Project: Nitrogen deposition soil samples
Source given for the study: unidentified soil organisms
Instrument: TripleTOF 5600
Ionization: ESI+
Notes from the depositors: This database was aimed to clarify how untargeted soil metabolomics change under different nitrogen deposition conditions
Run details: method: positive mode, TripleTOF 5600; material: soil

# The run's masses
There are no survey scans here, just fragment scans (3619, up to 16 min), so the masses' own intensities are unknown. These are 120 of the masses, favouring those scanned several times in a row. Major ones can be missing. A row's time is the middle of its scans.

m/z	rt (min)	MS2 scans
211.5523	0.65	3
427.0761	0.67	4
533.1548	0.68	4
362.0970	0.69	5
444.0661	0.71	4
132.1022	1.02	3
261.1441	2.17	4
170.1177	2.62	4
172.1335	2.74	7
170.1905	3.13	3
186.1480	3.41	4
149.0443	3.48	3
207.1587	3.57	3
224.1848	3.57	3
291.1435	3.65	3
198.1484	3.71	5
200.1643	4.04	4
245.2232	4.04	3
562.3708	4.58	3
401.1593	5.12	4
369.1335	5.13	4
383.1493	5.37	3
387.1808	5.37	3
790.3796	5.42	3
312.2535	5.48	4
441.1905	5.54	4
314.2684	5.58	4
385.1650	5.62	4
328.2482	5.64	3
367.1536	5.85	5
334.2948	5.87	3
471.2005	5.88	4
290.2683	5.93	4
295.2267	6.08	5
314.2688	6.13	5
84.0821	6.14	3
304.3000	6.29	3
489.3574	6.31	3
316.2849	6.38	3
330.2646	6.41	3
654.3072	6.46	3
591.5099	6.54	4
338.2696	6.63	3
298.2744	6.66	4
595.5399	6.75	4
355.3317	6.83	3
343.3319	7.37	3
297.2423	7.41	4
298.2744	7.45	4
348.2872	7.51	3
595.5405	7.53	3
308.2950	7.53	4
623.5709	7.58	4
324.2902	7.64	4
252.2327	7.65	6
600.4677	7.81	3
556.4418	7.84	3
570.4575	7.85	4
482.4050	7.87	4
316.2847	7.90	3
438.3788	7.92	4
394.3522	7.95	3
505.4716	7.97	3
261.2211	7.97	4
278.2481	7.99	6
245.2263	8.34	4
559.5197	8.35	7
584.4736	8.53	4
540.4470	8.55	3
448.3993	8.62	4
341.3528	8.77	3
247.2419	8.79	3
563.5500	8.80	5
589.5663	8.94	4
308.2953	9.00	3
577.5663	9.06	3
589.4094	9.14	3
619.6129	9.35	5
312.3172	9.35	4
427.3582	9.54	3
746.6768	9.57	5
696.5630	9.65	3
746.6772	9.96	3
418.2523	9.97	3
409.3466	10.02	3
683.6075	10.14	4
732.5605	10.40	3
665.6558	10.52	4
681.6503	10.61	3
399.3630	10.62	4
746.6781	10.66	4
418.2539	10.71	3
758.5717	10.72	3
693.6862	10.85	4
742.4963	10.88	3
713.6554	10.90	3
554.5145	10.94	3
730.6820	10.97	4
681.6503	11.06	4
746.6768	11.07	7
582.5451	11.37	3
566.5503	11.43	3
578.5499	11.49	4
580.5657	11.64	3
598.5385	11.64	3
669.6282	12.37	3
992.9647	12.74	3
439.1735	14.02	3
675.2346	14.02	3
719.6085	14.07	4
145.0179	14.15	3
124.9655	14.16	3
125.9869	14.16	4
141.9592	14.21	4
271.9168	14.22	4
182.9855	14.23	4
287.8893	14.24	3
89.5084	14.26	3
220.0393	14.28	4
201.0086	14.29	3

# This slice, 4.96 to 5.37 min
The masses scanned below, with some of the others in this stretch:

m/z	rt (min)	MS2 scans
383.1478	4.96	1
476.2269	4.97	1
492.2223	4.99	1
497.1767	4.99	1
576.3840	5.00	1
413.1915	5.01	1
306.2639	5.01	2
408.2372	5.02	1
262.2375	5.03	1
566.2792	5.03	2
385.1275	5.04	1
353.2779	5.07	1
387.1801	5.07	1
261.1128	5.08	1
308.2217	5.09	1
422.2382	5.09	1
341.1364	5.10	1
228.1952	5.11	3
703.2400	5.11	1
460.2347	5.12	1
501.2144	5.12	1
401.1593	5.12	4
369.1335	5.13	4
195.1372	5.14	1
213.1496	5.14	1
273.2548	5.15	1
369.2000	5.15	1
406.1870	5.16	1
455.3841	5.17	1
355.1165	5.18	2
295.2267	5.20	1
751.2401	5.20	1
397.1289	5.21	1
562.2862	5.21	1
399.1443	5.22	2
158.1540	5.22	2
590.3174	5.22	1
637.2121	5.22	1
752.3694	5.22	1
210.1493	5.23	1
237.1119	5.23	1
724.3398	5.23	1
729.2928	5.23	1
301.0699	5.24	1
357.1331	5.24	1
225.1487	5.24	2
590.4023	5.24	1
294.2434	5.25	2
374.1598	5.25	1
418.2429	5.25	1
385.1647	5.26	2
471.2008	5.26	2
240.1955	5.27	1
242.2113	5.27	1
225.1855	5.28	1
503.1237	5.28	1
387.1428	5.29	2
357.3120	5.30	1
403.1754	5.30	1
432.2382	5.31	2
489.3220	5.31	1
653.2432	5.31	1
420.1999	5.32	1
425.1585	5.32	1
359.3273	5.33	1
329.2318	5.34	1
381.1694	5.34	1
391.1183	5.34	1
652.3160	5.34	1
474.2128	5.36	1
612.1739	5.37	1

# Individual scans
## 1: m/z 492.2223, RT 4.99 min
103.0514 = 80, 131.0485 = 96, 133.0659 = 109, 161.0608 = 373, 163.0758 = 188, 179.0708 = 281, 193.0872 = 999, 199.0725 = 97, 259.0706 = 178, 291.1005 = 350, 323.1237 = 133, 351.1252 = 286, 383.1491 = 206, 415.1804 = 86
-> C25H34NO9+; most likely C25H30O9 as [M+NH4]+. No structure assigned. (p = 0.97). Class: Phenols.
Annotated peaks: 131.0485: C9H7O+; 133.0659: C9H9O+; 161.0608: C10H9O2+; 163.0758: C10H11O2+; 179.0708: C10H11O3+; 193.0872: C11H13O3+; 259.0706: C10H13NO7+•; 383.1491: C22H23O6+
Ranked candidates for C25H30O9 [M+NH4]+: COCC=Cc1ccc(OC(COC(C)=O)C(OC(C)=O)c2ccc(O)c(OC)c2)c(OC)c1 (in silico), p=9%; COc1cc(C(OC)C(COC(C)=O)Oc2ccc(C=CCOC(C)=O)cc2OC)ccc1O (in silico), p=8%; something else, p=83%

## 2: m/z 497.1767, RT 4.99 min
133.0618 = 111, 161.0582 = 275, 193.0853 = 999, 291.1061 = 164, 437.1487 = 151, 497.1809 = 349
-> Comes out with scan 1, and the two masses fit one molecule, C25H30O9, as [M+NH4]+ there and [M+Na]+ here. So this ion is probably C25H30NaO9+.
Annotated peaks: 133.0618: C7H10NaO+; 161.0582: C8H10NaO2+; 193.0853: C11H13O3+; 497.1809: C25H30NaO9+ (precursor)
Ranked candidates for C25H30O9 [M+Na]+: COc1cc(C(OC)C(COC(C)=O)Oc2ccc(C=CCOC(C)=O)cc2OC)ccc1O (in silico), p=6%; COCC=Cc1ccc(OC(COC(C)=O)C(OC(C)=O)c2ccc(O)c(OC)c2)c(OC)c1 (in silico), p=3%; COc1ccc(C(OC(C)=O)C(COC(C)=O)Oc2ccc(C(C)OC(C)=O)cc2)cc1OC, p=3%; something else, p=88%

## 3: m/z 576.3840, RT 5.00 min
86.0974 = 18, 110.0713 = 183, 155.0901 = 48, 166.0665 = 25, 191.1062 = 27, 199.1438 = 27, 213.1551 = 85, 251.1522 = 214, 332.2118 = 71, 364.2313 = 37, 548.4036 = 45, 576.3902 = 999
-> Tentative composition C29H50N7O5+. A better scan would help confirm this. (p = 0.74).
Annotated peaks: 86.0974: C5H12N+; 110.0713: C5H8N3+; 166.0665: C12H8N+; 191.1062: C12H15O2+; 199.1438: C10H19N2O2+; 332.2118: C19H28N2O3+•; 364.2313: C13H30N7O5+; 576.3902: C29H50N7O5+ (precursor)

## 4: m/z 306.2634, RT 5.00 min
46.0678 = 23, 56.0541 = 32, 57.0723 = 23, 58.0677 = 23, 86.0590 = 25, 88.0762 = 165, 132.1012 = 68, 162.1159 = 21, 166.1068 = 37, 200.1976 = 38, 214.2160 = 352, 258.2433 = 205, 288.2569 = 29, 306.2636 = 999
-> Fragments with one fitting formula: 88.0762 C4H10NO+. Formula candidates: C16H36NO4+, score 0.48.

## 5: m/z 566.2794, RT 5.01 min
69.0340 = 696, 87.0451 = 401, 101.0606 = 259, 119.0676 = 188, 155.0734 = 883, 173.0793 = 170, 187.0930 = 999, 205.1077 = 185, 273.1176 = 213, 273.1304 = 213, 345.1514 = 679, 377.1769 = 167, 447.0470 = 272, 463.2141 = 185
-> Ion formula C25H44NO13+; adduct and structure open. A better scan would help confirm this.

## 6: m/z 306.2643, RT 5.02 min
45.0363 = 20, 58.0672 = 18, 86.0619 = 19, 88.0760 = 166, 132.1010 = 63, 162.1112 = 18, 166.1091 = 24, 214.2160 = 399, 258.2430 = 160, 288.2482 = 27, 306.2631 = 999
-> Tentative composition C16H36NO4+. (p = 0.89).
Annotated peaks: 88.0760: C4H10NO+; 214.2160: C13H28NO+ (loss of C3H8O3); 258.2430: C15H32NO2+ (loss of CH4O2); 306.2631: C16H36NO4+ (precursor)
Ranked candidates for C16H35NO4 [M+H]+: 3-[decyl(2,3-dihydroxypropyl)amino]propane-1,2-diol, CCCCCCCCCCN(CC(O)CO)CC(O)CO, p=9%; CCCCCCCCCC[N+]([O-])(CCO)CCOCCO (in silico), p=6%; something else, p=85%

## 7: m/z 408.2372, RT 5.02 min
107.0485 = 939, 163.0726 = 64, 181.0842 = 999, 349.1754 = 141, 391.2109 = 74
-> Ion formula C22H34NO6+; adduct and structure open. A better scan would help confirm this.

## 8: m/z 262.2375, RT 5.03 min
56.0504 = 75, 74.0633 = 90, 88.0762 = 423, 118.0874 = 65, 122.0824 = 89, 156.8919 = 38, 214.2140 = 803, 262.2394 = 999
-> Ion formula C14H32NO3+; adduct and structure open. A better scan would help confirm this.

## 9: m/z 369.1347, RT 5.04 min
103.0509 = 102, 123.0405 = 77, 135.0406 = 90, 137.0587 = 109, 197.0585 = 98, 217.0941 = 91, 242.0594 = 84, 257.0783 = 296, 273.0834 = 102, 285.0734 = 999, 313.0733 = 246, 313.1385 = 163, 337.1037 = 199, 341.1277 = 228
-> Ion formula C21H21O6+; adduct and structure open. A better scan would help confirm this.

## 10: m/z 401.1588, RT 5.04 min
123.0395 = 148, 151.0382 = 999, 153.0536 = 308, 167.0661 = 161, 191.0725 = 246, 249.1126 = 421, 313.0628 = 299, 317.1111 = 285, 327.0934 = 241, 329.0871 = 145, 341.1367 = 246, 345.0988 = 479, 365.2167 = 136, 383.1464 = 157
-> C22H25O7+; most likely C22H24O7 as [M+H]+. No structure assigned.

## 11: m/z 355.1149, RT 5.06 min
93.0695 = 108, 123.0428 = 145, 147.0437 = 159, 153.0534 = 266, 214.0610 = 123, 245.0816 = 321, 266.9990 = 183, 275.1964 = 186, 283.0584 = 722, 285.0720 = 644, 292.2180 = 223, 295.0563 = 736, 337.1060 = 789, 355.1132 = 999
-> Tentative composition C18H20NaO6+. (p = 0.60).
Annotated peaks: 93.0695: C7H9+; 123.0428: C5H8NaO2+; 147.0437: C9H7O2+; 153.0534: C6H10NaO3+; 214.0610: C11H11NaO3+•; 245.0816: C14H13O4+ (loss of C4H7NaO2); 283.0584: C14H12NaO5+ (loss of C4H8O); 285.0720: C14H14NaO5+ (loss of C4H6O); 295.0563: C15H12NaO5+ (loss of C3H8O); 337.1060: C18H18NaO5+ (loss of H2O); 355.1132: C18H20NaO6+ (precursor)

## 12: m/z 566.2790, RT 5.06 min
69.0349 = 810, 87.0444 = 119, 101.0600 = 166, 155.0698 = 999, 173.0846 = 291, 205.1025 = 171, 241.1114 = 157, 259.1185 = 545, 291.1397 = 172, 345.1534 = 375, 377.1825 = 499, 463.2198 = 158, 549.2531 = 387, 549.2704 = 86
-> Ion formula C25H44NO13+; adduct and structure open. (p = 0.94).
Annotated peaks: 87.0444: C4H7O2+; 101.0600: C5H9O2+; 155.0698: C8H11O3+; 173.0846: C11H11NO+•; 205.1025: C16H13+; 241.1114: C15H15NO2+•; 259.1185: C12H19O6+; 291.1397: C20H19O2+; 345.1534: C16H25O8+; 377.1825: C17H29O9+ (loss of C8H15NO4); 463.2198: C21H35O11+ (loss of C4H9NO2); 549.2531: C25H41O13+ (loss of NH3)

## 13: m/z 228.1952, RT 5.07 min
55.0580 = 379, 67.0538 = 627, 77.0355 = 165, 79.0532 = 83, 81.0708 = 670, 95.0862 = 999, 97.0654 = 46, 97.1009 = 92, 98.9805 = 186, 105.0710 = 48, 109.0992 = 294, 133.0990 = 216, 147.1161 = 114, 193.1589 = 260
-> Ion formula C13H26NO2+; adduct and structure open. (p = 1.00).
Annotated peaks: 67.0538: C5H7+ (loss of C8H19NO2); 81.0708: C6H9+ (loss of C7H17NO2); 95.0862: C7H11+ (loss of C6H15NO2); 97.0654: C6H9O+ (loss of C7H17NO); 97.1009: C7H13+ (loss of C6H13NO2); 105.0710: C8H9+; 147.1161: C11H15+; 193.1589: C13H21O+ (loss of H2O + NH3)

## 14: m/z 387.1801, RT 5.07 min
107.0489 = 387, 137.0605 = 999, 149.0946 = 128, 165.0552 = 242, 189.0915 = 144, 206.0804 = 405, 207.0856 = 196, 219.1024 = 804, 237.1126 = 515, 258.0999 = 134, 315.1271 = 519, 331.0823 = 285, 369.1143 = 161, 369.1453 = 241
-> C22H27O6+; most likely C22H26O6 as [M+H]+. No structure assigned. (p = 0.83).
Annotated peaks: 107.0489: C7H7O+; 137.0605: C8H9O2+; 165.0552: C9H9O3+; 189.0915: C12H13O2+ (loss of C10H14O4); 219.1024: C13H15O3+ (loss of C9H12O3); 237.1126: C13H17O4+ (loss of C9H10O2)

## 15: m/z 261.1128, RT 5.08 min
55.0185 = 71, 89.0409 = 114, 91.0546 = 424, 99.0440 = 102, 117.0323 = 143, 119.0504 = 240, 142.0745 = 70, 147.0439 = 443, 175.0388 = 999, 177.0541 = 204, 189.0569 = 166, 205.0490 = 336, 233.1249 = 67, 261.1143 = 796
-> Ion formula C15H17O4+; adduct and structure open. (p = 1.00).
Annotated peaks: 55.0185: C3H3O+; 91.0546: C7H7+ (loss of C8H10O4); 99.0440: C5H7O2+ (loss of C10H10O2); 119.0504: C8H7O+ (loss of C7H10O3); 147.0439: C9H7O2+ (loss of C6H10O2); 175.0388: C10H7O3+ (loss of C5H10O); 177.0541: C10H9O3+ (loss of C5H8O); 205.0490: C11H9O4+ (loss of C4H8); 261.1143: C15H17O4+ (precursor)

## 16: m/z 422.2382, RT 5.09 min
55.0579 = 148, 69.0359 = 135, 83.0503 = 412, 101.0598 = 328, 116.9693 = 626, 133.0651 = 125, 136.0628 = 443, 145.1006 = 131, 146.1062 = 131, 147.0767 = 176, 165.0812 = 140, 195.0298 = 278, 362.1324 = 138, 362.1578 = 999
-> Fragments with one fitting formula: 145.1006 C11H13+, 83.0503 C5H7O+.

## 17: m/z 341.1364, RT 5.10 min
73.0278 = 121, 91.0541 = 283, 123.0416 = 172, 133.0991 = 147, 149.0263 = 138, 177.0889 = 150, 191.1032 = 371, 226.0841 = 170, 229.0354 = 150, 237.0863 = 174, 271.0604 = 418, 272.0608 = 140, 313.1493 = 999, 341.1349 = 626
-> Fragments with one fitting formula: 91.0541 C7H7+, 73.0278 C3H5O2+. Possible markers: 91.0541 (benzyl or tropylium).

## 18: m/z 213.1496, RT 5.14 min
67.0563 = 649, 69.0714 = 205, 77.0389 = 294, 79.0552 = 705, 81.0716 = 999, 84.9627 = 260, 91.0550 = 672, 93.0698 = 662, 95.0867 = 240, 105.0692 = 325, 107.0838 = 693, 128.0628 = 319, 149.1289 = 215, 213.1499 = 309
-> Tentative composition C12H21O3+. Another ion of the same compound would help confirm this.

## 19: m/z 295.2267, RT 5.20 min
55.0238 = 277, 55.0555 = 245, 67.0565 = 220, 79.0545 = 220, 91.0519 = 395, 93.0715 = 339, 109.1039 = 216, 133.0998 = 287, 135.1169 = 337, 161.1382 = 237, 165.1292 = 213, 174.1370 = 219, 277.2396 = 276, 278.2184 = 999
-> Ion formula C18H31O3+; adduct and structure open. A better scan would help confirm this. Some main peaks are unassigned, so the spectrum may be mixed.

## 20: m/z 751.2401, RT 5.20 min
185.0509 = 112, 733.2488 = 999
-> Tentative composition C40H40NaO13+. Another ion of the same compound would help confirm this.

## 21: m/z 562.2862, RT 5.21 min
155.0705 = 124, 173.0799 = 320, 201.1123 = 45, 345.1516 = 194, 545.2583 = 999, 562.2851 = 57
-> Tentative composition C26H44NO12+. (p = 0.69).
Annotated peaks: 155.0705: C8H11O3+; 173.0799: C8H13O4+; 201.1123: C10H17O4+; 545.2583: C26H41O12+ (loss of NH3); 562.2851: C26H44NO12+ (precursor)

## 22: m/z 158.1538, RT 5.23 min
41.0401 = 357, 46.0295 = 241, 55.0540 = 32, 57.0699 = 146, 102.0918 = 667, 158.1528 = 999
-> C9H20NO+; most likely C9H19NO as [M+H]+. No structure assigned. (p = 0.97). Class: Carboxylic acids and derivatives.
Annotated peaks: 46.0295: CH4NO+ (loss of C8H16); 55.0540: C4H7+ (loss of C5H13NO); 57.0699: C4H9+ (loss of C5H11NO); 102.0918: C5H12NO+ (loss of C4H8); 158.1528: C9H20NO+ (precursor)

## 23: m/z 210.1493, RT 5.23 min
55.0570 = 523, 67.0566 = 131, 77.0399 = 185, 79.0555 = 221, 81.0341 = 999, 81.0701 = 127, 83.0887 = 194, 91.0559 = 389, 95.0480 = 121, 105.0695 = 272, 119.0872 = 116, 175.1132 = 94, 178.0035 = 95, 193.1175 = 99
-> Ion formula C12H20NO2+; adduct and structure open. A better scan would help confirm this.

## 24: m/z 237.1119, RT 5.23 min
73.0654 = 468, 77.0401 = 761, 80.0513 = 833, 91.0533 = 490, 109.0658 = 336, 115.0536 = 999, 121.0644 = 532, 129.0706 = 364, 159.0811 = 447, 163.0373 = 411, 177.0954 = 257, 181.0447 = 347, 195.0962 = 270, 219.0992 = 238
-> C13H17O4+; most likely C13H16O4 as [M+H]+. No structure assigned.

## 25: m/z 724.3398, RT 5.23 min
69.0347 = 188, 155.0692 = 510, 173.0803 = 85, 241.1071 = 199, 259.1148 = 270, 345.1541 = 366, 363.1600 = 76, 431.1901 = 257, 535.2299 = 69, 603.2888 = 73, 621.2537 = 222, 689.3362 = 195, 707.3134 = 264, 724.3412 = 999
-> C32H54NO17+; most likely C32H50O17 as [M+NH4]+. No structure assigned. (p = 0.94). Class: Carboxylic acids and derivatives.
Annotated peaks: 69.0347: C4H5O+; 173.0803: C8H13O4+; 241.1071: C12H17O5+; 345.1541: C16H25O8+; 363.1600: C23H23O4+; 431.1901: C20H31O10+; 535.2299: C23H37NO13+•; 603.2888: C25H47O16+ (loss of C7H7NO); 621.2537: C31H41O13+; 707.3134: C32H51O17+ (loss of NH3); 724.3412: C32H54NO17+ (precursor)
Ranked candidates for C32H50O17 [M+NH4]+: CC(O)CC(=O)OC(C)CC(=O)OC(C)CC(=O)OC(C)CC(=O)OC(C)CC(=O)OC(C)CC(=O)OC(C)CC(=O)OC(C)CC(=O)O (in silico), p=18%; something else, p=82%

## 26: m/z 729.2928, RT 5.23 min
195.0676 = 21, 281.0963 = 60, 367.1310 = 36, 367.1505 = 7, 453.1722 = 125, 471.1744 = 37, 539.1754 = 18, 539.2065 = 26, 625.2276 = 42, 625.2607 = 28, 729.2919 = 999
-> Elutes with scan 25, and the two masses fit one molecule, C32H50O17, as [M+NH4]+ there and [M+Na]+ here. The ion is then C32H50NaO17+.
Annotated peaks: 281.0963: C21H13O+; 453.1722: C20H30NaO10+; 471.1744: C18H31O14+; 539.1754: C23H32NaO13+ (loss of C9H18O4); 729.2919: C32H50NaO17+ (precursor)

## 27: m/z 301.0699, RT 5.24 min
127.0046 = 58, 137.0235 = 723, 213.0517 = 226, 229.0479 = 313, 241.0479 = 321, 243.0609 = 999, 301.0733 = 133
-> Tentative composition C16H13O6+. A better scan would help confirm this.

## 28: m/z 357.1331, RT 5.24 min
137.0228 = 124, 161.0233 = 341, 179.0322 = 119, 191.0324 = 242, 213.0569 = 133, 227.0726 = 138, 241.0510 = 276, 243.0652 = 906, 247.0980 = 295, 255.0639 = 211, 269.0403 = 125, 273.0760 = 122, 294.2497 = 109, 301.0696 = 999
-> C20H21O6+; most likely C20H20O6 as [M+H]+. No structure assigned. A better scan would help confirm this. (p = 0.75).
Annotated peaks: 137.0228: C7H5O3+; 161.0233: C9H5O3+ (loss of C11H16O3); 241.0510: C14H9O4+ (loss of C6H12O2); 243.0652: C14H11O4+ (loss of C6H10O2); 247.0980: C14H15O4+ (loss of C6H6O2); 255.0639: C15H11O4+ (loss of C5H10O2); 273.0760: C15H13O5+ (loss of C5H8O); 301.0696: C16H13O6+ (loss of C4H8)
Ranked candidates for C20H20O6 [M+H]+: Licofuranone, COc1c(CC=C(C)C)c(O)cc(O)c1C1Oc2cc(O)ccc2C1=O, p=10%; something else, p=90%

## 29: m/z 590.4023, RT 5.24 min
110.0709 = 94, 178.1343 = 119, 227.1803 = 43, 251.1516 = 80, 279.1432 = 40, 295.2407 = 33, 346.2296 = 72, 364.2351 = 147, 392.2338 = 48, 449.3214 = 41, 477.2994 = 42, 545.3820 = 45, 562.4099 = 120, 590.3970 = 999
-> Precursor loses CO to 562.4099, CH3NO to 545.3820. Fragments with one fitting formula: 110.0709 C5H8N3+. Possible markers: 110.0709 (histidine immonium).

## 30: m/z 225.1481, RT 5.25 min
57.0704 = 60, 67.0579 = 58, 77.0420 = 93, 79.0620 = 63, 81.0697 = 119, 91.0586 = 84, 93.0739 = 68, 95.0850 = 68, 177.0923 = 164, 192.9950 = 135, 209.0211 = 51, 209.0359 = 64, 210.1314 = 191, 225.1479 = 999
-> Ion formula C13H21O3+; adduct and structure open. A better scan would help confirm this.

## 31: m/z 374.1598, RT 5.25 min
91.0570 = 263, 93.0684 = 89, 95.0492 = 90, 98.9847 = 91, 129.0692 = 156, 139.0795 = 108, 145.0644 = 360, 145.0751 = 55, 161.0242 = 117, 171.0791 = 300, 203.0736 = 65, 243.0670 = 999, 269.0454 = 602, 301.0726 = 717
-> Tentative composition C20H24NO6+. (p = 0.64).
Annotated peaks: 95.0492: C6H7O+; 129.0692: C10H9+; 145.0644: C10H9O+; 161.0242: C9H5O3+; 243.0670: C14H11O4+ (loss of C6H13NO2); 301.0726: C16H13O6+ (loss of C4H11N)

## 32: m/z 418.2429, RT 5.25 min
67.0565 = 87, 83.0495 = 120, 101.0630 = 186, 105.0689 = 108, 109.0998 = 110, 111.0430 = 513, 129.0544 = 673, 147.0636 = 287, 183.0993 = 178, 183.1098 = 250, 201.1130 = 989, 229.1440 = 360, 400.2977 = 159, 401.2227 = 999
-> Tentative composition C20H36NO8+. A better scan would help confirm this.

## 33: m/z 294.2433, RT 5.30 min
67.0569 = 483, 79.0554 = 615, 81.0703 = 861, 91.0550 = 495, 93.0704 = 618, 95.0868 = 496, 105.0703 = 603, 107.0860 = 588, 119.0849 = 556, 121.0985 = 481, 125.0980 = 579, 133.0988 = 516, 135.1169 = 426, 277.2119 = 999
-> Ion formula C18H32NO2+; adduct and structure open. (p = 0.97).
Annotated peaks: 79.0554: C6H7+; 81.0703: C6H9+; 91.0550: C7H7+; 93.0704: C7H9+; 105.0703: C8H9+ (loss of C10H23NO2); 107.0860: C8H11+ (loss of C10H21NO2); 119.0849: C9H11+ (loss of C9H21NO2); 135.1169: C10H15+ (loss of C8H17NO2)

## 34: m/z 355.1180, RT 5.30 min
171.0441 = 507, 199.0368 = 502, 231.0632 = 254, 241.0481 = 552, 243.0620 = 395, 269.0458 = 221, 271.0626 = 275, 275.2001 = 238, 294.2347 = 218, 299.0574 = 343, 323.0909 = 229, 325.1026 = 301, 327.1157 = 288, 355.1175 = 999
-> C20H19O6+; most likely C20H18O6 as [M+H]+. No structure assigned.

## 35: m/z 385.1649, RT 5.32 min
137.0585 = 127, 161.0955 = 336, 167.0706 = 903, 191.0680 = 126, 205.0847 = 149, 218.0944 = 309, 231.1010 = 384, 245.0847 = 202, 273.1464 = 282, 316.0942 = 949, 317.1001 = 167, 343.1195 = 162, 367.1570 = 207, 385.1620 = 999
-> Precursor loses C3H6 to 343.1195.

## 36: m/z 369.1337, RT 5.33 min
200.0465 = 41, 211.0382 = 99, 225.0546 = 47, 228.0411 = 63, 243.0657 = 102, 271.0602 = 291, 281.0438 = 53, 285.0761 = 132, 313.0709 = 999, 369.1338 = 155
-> C21H21O6+; most likely C21H20O6 as [M+H]+. No structure assigned. (p = 0.98).
Annotated peaks: 211.0382: C13H7O3+ (loss of C8H14O3); 225.0546: C14H9O3+ (loss of C7H12O3); 243.0657: C14H11O4+ (loss of C7H10O2); 271.0602: C15H11O5+ (loss of C6H10O); 281.0438: C16H9O5+ (loss of C5H12O); 285.0761: C16H13O5+ (loss of C5H8O); 313.0709: C17H13O6+ (loss of C4H8); 369.1338: C21H21O6+ (precursor)
Ranked candidates for C21H20O6 [M+H]+: Glycycoumarin, COc1c(CC=C(C)C)c(O)cc2oc(=O)c(-c3ccc(O)cc3O)cc12, p=29%; Glicoricone, COc1c(CC=C(C)C)c(O)cc(O)c1-c1coc2cc(O)ccc2c1=O, p=8%; 7-O-Methylluteone, COc1cc2occ(-c3ccc(O)cc3O)c(=O)c2c(O)c1CC=C(C)C, p=6%; COc1cc(O)c(CC=C(C)C)c(O)c1-c1coc2cc(O)ccc2c1=O (in silico), p=5%; COc1cc(-c2coc3c(CC=C(C)C)c(O)ccc3c2=O)c(O)cc1O (in silico), p=4%; something else, p=48%

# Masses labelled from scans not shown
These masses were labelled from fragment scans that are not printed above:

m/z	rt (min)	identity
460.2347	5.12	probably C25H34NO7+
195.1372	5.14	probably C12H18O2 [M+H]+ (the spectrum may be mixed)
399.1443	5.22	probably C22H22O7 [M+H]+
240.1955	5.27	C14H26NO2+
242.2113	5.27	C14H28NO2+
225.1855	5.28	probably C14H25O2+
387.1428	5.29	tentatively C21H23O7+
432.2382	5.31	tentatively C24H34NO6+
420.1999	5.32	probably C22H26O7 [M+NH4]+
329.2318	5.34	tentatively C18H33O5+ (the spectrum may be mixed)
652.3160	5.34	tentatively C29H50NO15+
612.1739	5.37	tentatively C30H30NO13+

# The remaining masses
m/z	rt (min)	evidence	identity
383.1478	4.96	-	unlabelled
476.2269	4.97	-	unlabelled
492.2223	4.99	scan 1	probably C25H30O9 [M+NH4]+
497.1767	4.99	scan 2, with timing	probably [M+Na]+ of the molecule that gives 492.2223 (C25H30O9)
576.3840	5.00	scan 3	tentatively C29H50N7O5+
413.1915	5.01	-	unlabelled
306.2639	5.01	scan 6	tentatively C16H36NO4+
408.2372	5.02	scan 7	probably C22H34NO6+
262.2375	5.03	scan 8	probably C14H32NO3+
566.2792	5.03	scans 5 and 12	probably C25H44NO13+
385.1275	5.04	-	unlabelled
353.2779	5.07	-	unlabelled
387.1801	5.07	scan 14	probably C22H26O6 [M+H]+
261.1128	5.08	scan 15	C15H17O4+
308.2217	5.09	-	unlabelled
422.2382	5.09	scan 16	unlabelled
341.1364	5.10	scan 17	unlabelled
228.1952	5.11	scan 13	C13H26NO2+
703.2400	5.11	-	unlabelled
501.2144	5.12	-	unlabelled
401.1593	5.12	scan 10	probably C22H24O7 [M+H]+
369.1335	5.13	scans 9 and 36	probably C21H20O6 [M+H]+
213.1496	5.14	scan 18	tentatively C12H21O3+
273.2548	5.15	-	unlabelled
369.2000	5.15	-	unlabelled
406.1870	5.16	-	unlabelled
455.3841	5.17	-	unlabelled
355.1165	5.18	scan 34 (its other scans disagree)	probably C20H18O6 [M+H]+
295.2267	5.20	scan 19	probably C18H31O3+ (the spectrum may be mixed)
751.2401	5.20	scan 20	tentatively C40H40NaO13+
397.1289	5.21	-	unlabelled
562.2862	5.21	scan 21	tentatively C26H44NO12+
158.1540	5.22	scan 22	probably C9H19NO [M+H]+
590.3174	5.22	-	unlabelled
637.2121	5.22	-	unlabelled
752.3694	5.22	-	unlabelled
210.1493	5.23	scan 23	probably C12H20NO2+
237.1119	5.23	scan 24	probably C13H16O4 [M+H]+
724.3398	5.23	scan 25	probably C32H50O17 [M+NH4]+
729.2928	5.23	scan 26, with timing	probably [M+Na]+ of the molecule that gives 724.3398 (C32H50O17)
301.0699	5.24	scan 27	tentatively C16H13O6+
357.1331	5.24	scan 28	probably C20H20O6 [M+H]+
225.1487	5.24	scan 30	probably C13H21O3+
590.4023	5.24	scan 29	unlabelled
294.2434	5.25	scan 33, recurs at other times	C18H32NO2+ (perhaps background, or a peak's tail)
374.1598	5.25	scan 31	tentatively C20H24NO6+
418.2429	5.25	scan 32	tentatively C20H36NO8+
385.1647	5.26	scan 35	unlabelled
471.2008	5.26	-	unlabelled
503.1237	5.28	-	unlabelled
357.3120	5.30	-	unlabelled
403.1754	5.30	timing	probably [M+H]+ of the molecule that gives 420.1999 (C22H26O7)
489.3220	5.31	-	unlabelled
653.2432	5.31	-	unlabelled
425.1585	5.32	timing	probably [M+Na]+ of the molecule that gives 420.1999 (C22H26O7)
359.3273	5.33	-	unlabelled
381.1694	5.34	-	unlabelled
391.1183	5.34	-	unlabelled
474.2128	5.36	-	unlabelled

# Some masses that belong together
- At 4.99 min, 2 masses probably come from one molecule, C25H30O9: 492.2223 [M+NH4]+ and 497.1767 [M+Na]+.
- At 5.23 min, 2 masses probably come from one molecule, C32H50O17: 724.3398 [M+NH4]+ and 729.2928 [M+Na]+.
- At 5.32 min, 3 masses probably come from one molecule, C22H26O7: 420.1999 [M+NH4]+, 403.1754 [M+H]+ and 425.1585 [M+Na]+.